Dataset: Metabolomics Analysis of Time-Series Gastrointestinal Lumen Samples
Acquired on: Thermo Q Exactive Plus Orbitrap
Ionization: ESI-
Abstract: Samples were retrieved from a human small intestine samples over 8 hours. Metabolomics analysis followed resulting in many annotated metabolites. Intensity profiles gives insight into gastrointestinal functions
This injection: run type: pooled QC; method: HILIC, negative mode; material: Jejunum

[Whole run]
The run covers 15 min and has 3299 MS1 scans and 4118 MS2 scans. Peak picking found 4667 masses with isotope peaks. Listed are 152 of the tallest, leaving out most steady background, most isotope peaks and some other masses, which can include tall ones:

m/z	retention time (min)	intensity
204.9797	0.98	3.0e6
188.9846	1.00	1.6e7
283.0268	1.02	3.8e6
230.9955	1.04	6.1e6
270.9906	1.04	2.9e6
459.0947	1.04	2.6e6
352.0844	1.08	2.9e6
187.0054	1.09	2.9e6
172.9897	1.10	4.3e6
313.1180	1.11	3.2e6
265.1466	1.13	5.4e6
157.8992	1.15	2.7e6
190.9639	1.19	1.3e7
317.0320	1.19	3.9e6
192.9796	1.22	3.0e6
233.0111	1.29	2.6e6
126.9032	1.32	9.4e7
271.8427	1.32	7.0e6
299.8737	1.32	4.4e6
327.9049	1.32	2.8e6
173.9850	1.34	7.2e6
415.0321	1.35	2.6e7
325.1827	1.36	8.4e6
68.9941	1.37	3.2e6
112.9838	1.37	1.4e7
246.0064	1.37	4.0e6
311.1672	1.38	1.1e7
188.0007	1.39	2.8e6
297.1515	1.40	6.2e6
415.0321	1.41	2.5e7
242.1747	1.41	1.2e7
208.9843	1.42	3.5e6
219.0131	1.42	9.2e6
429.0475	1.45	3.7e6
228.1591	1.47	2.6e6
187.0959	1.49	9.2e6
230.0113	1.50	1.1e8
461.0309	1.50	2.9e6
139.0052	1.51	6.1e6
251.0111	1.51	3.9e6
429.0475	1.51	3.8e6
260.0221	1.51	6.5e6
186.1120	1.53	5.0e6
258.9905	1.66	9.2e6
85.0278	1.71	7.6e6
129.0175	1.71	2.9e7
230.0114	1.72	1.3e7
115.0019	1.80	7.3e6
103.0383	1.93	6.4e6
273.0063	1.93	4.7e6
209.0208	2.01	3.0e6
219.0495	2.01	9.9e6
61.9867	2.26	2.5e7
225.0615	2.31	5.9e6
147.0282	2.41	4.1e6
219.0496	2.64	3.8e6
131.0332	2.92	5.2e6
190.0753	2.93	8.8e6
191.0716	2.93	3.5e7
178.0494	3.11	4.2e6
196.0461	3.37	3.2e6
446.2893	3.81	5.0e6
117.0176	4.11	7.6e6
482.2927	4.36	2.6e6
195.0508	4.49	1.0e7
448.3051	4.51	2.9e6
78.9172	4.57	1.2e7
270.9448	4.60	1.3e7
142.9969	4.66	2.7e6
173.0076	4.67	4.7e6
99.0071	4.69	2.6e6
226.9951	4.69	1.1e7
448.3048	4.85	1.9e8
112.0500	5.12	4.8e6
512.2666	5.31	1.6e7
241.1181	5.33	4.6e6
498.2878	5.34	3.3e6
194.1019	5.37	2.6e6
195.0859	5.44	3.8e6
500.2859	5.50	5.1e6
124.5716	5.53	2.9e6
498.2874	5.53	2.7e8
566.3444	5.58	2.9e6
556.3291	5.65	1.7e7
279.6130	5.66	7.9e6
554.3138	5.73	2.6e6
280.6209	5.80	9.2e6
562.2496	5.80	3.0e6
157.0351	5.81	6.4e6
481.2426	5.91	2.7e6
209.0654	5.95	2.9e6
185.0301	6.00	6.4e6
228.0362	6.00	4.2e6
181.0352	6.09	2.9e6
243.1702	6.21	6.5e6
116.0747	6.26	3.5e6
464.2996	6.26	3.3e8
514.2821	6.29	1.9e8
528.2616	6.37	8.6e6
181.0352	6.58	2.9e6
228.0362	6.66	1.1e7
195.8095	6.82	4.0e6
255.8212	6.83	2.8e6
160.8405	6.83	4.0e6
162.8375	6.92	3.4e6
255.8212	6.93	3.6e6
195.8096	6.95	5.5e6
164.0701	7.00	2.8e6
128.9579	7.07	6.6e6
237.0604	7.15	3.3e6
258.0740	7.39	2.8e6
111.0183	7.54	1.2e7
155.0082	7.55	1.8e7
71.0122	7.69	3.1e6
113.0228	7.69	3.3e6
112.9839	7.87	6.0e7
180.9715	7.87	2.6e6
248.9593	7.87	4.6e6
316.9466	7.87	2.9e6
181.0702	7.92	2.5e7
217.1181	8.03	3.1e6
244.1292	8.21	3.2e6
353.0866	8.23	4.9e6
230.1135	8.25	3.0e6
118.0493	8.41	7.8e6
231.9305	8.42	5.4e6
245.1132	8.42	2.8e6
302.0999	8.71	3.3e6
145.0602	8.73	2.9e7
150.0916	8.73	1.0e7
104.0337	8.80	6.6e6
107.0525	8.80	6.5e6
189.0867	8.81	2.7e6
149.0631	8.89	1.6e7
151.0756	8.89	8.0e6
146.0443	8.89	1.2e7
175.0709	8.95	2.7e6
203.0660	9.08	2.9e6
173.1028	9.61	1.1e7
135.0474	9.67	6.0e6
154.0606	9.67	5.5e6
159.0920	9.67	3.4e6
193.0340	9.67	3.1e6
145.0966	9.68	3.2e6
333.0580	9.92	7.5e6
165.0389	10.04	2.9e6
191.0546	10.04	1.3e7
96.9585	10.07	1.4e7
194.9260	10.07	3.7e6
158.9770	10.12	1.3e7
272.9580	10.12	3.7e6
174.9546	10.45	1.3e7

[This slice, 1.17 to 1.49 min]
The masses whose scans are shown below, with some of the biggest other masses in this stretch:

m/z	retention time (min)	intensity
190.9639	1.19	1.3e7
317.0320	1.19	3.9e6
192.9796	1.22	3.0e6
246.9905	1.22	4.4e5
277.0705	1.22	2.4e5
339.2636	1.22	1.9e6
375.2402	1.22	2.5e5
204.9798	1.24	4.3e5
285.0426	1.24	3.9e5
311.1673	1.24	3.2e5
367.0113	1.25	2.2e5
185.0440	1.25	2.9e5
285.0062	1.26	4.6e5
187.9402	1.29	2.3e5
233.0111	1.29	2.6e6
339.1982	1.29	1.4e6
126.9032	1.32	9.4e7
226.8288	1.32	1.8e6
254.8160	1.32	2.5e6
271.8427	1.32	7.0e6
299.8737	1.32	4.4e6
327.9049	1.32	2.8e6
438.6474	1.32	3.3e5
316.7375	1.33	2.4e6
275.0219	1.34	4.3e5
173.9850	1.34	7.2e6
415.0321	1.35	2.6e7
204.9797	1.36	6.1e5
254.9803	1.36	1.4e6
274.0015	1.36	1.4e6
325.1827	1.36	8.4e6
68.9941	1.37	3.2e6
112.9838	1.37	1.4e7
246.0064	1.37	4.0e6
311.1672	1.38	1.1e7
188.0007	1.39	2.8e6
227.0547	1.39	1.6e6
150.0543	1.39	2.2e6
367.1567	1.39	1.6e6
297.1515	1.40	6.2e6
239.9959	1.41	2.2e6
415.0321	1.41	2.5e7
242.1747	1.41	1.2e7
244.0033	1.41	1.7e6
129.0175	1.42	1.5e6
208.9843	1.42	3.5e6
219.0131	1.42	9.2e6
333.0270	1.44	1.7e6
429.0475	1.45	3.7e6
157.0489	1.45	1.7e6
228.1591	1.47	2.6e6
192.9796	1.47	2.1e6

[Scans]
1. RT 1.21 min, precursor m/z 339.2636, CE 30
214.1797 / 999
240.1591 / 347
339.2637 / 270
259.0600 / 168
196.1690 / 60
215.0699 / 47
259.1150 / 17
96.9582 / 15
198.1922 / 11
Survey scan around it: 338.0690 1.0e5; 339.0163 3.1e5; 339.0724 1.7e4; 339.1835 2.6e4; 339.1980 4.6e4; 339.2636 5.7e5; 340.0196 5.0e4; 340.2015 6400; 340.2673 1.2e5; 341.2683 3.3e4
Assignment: [M-H]- of C19H36N2O3; probably CUDA (internal standard), O=C(O)CCCCCCCCCCCNC(=O)NC1CCCCC1 or a near isomer. Confidence 0.83.
Peak assignments:
- 196.1690 C12H22NO-
- 214.1797 C12H24NO2-
- 240.1591 C13H22NO3- (loss of C6H13N)
- 339.2637 C19H35N2O3- precursor
Candidates for C19H36N2O3 [M-H]-, with the chance of each:
- 0.37 CUDA (internal standard), O=C(O)CCCCCCCCCCCNC(=O)NC1CCCCC1
- 0.63 not listed

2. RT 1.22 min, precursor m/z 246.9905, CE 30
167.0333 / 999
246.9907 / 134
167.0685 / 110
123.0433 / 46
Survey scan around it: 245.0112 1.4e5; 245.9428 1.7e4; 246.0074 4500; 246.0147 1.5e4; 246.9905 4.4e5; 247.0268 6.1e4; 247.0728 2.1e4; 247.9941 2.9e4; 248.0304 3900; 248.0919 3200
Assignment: Likely formula C8H8O7S ([M-H]-, ion C8H7O7S-). Confidence 0.99.
Peak assignments:
- 123.0433 C7H7O2-
- 167.0333 C8H7O4- (loss of SO3)
- 246.9907 C8H7O7S- precursor
Candidates for C8H8O7S [M-H]-, with the chance of each:
- 0.12 2-[4-hydroxy-3-(sulfooxy)phenyl]acetic acid, O=C(O)Cc1ccc(O)c(OS(=O)(=O)O)c1
- 0.07 vanillic acid sulfateacid lactone, COc1cc(C(=O)O)ccc1OS(=O)(=O)O
- 0.05 4-methoxy-3-(sulfooxy)benzoic acid, COc1ccc(C(=O)O)cc1OS(=O)(=O)O
- 0.76 not listed

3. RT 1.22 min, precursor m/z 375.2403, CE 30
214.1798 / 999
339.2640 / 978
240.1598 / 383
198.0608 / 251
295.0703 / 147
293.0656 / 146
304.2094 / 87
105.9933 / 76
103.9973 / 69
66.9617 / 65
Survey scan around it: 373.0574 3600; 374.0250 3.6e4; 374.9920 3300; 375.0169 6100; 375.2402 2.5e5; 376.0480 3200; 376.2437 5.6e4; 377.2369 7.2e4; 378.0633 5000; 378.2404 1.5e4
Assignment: Comes out with scan 1, and together they fit one molecule, C19H36N2O3, as [M-H]- there and [M+Cl]- here. The ion is then C19H36ClN2O3-.
Peak assignments:
- 214.1798 C12H24NO2-
- 240.1598 C13H22NO3-
- 339.2640 C19H35N2O3- (loss of HCl)
Candidates for C19H36N2O3 [M+Cl]-, with the chance of each:
- 0.08 CUDA (internal standard), O=C(O)CCCCCCCCCCCNC(=O)NC1CCCCC1
- 0.03 CCC=CCCNC(=O)NCCCCCCCCCCCC(=O)O (in silico)
- 0.89 not listed

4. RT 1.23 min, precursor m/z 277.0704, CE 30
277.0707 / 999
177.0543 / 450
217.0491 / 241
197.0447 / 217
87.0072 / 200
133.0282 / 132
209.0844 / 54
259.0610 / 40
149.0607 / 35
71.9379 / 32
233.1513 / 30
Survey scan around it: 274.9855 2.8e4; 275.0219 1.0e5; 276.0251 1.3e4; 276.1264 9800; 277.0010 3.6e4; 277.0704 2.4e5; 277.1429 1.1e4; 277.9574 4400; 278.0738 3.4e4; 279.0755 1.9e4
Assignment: Composition C14H13O6-; not identified further. Confidence 0.99.
Peak assignments:
- 87.0072 C3H3O3-
- 133.0282 C8H5O2-
- 177.0543 C10H9O3-
- 197.0447 C9H9O5- (loss of C5H4O)
- 217.0491 C12H9O4- (loss of C2H4O2)
- 277.0707 C14H13O6- precursor

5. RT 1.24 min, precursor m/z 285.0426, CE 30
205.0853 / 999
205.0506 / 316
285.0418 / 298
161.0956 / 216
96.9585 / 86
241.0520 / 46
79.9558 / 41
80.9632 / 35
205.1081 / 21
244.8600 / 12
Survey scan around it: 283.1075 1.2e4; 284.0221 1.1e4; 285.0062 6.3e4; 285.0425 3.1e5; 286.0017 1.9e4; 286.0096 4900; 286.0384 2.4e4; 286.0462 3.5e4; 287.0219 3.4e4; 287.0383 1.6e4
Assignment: Likely formula C12H14O6S ([M-H]-, ion C12H13O6S-). Confidence 0.99. Class: Organic sulfuric acids and derivatives.
Peak assignments:
- 96.9585 HO4S-
- 161.0956 C11H13O-
- 205.0853 C12H13O3- (loss of SO3)
- 241.0520 C11H13O4S- (loss of CO2)
- 285.0418 C12H13O6S- precursor
Candidates for C12H14O6S [M-H]-, with the chance of each:
- 0.20 CC(C)=CCc1cc(C(=O)O)ccc1OS(=O)(=O)O (in silico)
- 0.06 (1-butyl-3-oxo-2-benzofuran-1-yl) hydrogen sulfate, CCCCC1(OS(=O)(=O)O)OC(=O)c2ccccc21
- 0.74 not listed

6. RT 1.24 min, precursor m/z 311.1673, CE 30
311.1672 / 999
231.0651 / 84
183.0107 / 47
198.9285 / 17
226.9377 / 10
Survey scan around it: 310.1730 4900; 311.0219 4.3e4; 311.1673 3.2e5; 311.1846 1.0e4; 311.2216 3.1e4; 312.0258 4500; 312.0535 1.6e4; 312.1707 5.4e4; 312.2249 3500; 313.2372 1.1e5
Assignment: Best ion formula, uncertain: C17H27O3S-.

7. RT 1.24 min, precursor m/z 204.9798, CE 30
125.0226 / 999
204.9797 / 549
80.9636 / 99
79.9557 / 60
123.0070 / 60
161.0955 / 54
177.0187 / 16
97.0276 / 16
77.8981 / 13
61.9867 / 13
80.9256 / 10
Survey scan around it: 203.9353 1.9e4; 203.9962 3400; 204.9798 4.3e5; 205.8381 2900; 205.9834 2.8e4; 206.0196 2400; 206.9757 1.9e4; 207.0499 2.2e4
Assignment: Likely formula C6H6O6S ([M-H]-, ion C6H5O6S-). Confidence 0.98.
Peak assignments:
- 80.9636 HO3S-
- 125.0226 C6H5O3- (loss of SO3)
- 204.9797 C6H5O6S- precursor
Candidates for C6H6O6S [M-H]-, with the chance of each:
- 0.06 Pyrogallol-2-O-sulfate, O=S(=O)(O)Oc1c(O)cccc1O
- 0.06 4-hydroxycatechol sulfate, O=S(=O)(O)Oc1cc(O)ccc1O
- 0.04 Pyrogallol-1-O-sulphate, O=S(=O)(O)Oc1cccc(O)c1O
- 0.04 (3,4-dihydroxyphenyl) hydrogen sulfate, O=S(=O)(O)Oc1ccc(O)c(O)c1 (in silico)
- 0.80 not listed

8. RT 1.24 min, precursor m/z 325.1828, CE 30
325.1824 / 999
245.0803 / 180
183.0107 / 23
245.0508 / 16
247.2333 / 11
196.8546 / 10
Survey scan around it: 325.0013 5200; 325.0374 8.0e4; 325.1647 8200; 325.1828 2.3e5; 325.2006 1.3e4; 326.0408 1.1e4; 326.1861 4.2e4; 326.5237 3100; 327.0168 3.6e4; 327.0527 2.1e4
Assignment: Best ion formula, uncertain: C18H29O3S-.

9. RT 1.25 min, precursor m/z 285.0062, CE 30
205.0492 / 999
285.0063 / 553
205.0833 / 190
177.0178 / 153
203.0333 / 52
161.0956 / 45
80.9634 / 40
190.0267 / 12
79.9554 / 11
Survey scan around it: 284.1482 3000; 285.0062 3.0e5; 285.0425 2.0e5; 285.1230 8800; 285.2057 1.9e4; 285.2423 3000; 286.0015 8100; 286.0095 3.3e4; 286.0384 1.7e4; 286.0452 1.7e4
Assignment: Likely formula C11H10O7S ([M-H]-, ion C11H9O7S-). Confidence 0.98.
Peak assignments:
- 177.0178 C9H5O4-
- 203.0333 C11H7O4- (loss of H2O3S)
- 205.0492 C11H9O4- (loss of SO3)
- 285.0063 C11H9O7S- precursor

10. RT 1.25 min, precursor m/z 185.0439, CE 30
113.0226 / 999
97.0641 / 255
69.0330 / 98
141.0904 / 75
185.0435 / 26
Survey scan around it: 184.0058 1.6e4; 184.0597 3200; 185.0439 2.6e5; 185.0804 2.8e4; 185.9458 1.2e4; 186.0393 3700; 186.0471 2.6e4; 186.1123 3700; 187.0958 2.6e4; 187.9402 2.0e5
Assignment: Likely formula C8H10O5 ([M-H]-, ion C8H9O5-). Confidence 0.85.
Peak assignments:
- 69.0330 C4H5O-
- 97.0641 C6H9O- (loss of C2O4)
- 113.0226 C5H5O3- (loss of C3H4O2)
- 185.0435 C8H9O5- precursor
Candidates for C8H10O5 [M-H]-, with the chance of each:
- 0.11 3-(2,6-dioxooxan-3-yl)propanoic acid, O=C(O)CCC1CCC(=O)OC1=O
- 0.89 not listed

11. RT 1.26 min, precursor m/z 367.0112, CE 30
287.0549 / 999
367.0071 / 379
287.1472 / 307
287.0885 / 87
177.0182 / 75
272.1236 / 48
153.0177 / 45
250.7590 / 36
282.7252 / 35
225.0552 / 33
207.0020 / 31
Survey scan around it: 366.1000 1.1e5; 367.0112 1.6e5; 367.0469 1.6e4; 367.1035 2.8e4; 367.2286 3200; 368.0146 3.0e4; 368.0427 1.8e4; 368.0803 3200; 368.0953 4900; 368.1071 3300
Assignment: Likely formula C15H12O9S ([M-H]-, ion C15H11O9S-). Confidence 0.97.
Peak assignments:
- 153.0177 C7H5O4-
- 177.0182 C9H5O4-
- 287.0549 C15H11O6- (loss of SO3)
- 367.0071 C15H11O9S- precursor

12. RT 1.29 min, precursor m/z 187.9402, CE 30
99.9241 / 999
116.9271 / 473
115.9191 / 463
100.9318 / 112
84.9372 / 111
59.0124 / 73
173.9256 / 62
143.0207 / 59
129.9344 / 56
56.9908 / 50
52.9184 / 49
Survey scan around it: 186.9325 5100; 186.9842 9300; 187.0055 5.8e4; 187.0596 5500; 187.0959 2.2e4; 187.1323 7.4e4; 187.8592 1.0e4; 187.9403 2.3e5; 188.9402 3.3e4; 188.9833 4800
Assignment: Likely inorganic or metal-containing ion. Confidence 0.80.

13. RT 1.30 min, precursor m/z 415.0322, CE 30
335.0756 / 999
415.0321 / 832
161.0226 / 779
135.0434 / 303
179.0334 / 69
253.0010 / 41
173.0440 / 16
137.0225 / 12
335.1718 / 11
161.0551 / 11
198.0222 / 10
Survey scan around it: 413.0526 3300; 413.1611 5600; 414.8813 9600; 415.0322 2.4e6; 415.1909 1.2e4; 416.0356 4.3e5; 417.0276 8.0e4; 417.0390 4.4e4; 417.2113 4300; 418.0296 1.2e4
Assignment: Best ion formula, uncertain: C16H15O11S-. Confidence 0.58.
Peak assignments:
- 135.0434 C8H7O2-
- 161.0226 C9H5O3-
- 179.0334 C9H7O4-
- 253.0010 C7H9O8S-
- 335.0756 C16H15O8- (loss of SO3)
- 415.0321 C16H15O11S- precursor
Candidates for C16H16O11S [M-H]-, with the chance of each:
- 0.27 O=C(C=Cc1ccc(O)c(O)c1)OC1CC(C(=O)O)=CC(O)C1OS(=O)(=O)O
- 0.73 not listed

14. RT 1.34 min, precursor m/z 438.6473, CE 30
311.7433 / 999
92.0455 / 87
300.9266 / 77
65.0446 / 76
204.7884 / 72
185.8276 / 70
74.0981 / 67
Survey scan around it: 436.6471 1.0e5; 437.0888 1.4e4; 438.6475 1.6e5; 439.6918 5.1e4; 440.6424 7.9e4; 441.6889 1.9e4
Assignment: Likely inorganic or metal-containing ion. Confidence 0.65.

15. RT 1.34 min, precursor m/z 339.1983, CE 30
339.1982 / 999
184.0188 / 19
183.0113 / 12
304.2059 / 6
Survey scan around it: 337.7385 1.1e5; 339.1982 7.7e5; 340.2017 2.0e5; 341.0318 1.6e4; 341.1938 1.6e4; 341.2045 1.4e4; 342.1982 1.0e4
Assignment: Best ion formula, uncertain: C19H31O3S-. Confidence 0.64.
Peak assignments:
- 183.0113 C8H7O3S-
- 184.0188 C8H8O3S-•
- 339.1982 C19H31O3S- precursor

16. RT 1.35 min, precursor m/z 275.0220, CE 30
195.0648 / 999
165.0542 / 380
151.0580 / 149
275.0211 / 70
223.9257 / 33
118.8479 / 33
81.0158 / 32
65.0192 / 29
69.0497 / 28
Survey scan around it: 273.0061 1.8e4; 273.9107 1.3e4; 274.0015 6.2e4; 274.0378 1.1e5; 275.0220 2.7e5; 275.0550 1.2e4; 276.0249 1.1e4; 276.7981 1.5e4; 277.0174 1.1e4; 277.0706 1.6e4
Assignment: Likely formula C10H12O7S ([M-H]-, ion C10H11O7S-). Confidence 0.75.
Peak assignments:
- 165.0542 C9H9O3-
- 195.0648 C10H11O4- (loss of SO3)
- 275.0211 C10H11O7S- precursor

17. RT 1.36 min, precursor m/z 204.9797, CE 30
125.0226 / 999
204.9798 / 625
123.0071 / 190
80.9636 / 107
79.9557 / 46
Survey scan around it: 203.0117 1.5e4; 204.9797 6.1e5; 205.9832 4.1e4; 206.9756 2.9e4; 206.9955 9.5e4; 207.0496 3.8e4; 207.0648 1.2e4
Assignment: Likely formula C6H6O6S ([M-H]-, ion C6H5O6S-). Confidence 0.99.
Peak assignments:
- 80.9636 HO3S-
- 125.0226 C6H5O3- (loss of SO3)
- 204.9798 C6H5O6S- precursor
Candidates for C6H6O6S [M-H]-, with the chance of each:
- 0.06 Pyrogallol-2-O-sulfate, O=S(=O)(O)Oc1c(O)cccc1O
- 0.06 4-hydroxycatechol sulfate, O=S(=O)(O)Oc1cc(O)ccc1O
- 0.04 Pyrogallol-1-O-sulphate, O=S(=O)(O)Oc1cccc(O)c1O
- 0.04 (3,4-dihydroxyphenyl) hydrogen sulfate, O=S(=O)(O)Oc1ccc(O)c(O)c1 (in silico)
- 0.80 not listed

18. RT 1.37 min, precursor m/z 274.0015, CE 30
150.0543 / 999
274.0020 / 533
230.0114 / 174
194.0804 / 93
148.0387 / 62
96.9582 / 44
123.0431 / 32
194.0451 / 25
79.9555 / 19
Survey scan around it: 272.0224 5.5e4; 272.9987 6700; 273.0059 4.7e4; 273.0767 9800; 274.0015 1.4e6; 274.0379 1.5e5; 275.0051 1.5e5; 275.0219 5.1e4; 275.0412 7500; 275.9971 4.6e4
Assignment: Likely formula C9H9NO7S ([M-H]-, ion C9H8NO7S-). Confidence 0.99.
Peak assignments:
- 96.9582 HO4S-
- 148.0387 C8H6NO2-
- 150.0543 C8H8NO2-
- 230.0114 C8H8NO5S- (loss of CO2)
- 274.0020 C9H8NO7S- precursor

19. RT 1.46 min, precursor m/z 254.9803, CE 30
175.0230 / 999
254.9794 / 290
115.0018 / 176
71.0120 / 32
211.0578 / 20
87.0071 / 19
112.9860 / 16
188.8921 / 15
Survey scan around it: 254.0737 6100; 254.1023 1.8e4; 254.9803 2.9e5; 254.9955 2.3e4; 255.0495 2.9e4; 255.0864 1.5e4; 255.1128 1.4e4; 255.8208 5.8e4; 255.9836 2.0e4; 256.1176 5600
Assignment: Likely formula C6H8O9S ([M-H]-, ion C6H7O9S-). Confidence 0.99.
Peak assignments:
- 115.0018 C4H3O4-
- 175.0230 C6H7O6- (loss of SO3)
- 254.9794 C6H7O9S- precursor
Candidates for C6H8O9S [M-H]-, with the chance of each:
- 0.24 ascorbic acid 2-sulfate, O=C1OC(C(O)CO)C(O)=C1OS(=O)(=O)O
- 0.08 Ascorbic acid 3-sulfate, O=C1OC(C(O)CO)C(OS(=O)(=O)O)=C1O
- 0.68 not listed

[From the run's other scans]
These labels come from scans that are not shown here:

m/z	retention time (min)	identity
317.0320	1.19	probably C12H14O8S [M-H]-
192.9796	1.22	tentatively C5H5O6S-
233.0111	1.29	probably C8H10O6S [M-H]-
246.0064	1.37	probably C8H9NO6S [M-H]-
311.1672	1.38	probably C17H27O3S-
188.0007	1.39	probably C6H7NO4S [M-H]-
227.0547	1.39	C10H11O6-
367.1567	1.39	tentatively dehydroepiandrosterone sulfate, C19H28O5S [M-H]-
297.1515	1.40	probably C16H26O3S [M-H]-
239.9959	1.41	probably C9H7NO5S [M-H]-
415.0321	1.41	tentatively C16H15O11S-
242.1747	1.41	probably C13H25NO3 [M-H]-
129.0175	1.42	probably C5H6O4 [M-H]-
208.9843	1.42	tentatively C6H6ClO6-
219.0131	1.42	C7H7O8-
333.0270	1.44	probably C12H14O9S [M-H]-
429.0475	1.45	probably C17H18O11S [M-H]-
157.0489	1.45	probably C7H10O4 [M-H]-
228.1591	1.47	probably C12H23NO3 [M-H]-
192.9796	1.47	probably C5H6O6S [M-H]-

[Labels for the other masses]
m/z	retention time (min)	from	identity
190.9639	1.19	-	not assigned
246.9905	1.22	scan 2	probably C8H8O7S [M-H]-
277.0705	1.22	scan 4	C14H13O6-
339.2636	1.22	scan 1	likely CUDA (internal standard) or an isomer, C19H36N2O3 [M-H]-, often an added standard
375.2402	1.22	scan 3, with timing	probably [M+Cl]- of the molecule that gives 339.2636 (likely CUDA (internal standard) or an isomer), often an added standard
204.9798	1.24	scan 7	probably C6H6O6S [M-H]-
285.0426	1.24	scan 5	probably C12H14O6S [M-H]-
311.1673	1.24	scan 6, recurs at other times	tentatively C17H27O3S- (perhaps background, or a peak's tail)
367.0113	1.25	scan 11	probably C15H12O9S [M-H]-
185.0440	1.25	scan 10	probably C8H10O5 [M-H]-
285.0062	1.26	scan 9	probably C11H10O7S [M-H]-
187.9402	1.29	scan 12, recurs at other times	probably an inorganic or metal-containing ion (perhaps background, or a peak's tail)
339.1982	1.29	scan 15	tentatively C19H31O3S-
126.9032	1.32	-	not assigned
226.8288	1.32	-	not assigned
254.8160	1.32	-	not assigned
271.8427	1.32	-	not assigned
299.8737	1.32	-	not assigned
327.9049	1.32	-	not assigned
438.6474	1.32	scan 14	probably an inorganic or metal-containing ion
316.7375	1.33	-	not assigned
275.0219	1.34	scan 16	probably C10H12O7S [M-H]-
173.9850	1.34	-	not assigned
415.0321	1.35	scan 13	tentatively C16H15O11S-
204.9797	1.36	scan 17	probably C6H6O6S [M-H]-
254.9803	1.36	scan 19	probably C6H8O9S [M-H]-
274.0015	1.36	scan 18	probably C9H9NO7S [M-H]-
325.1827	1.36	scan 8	tentatively C18H29O3S-
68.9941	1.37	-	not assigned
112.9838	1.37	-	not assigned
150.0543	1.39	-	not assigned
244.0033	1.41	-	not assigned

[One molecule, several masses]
- At 1.22 min, 2 masses probably come from one molecule, likely CUDA (internal standard) or an isomer (C19H36N2O3), often an added standard: 339.2636 [M-H]- and 375.2402 [M+Cl]-.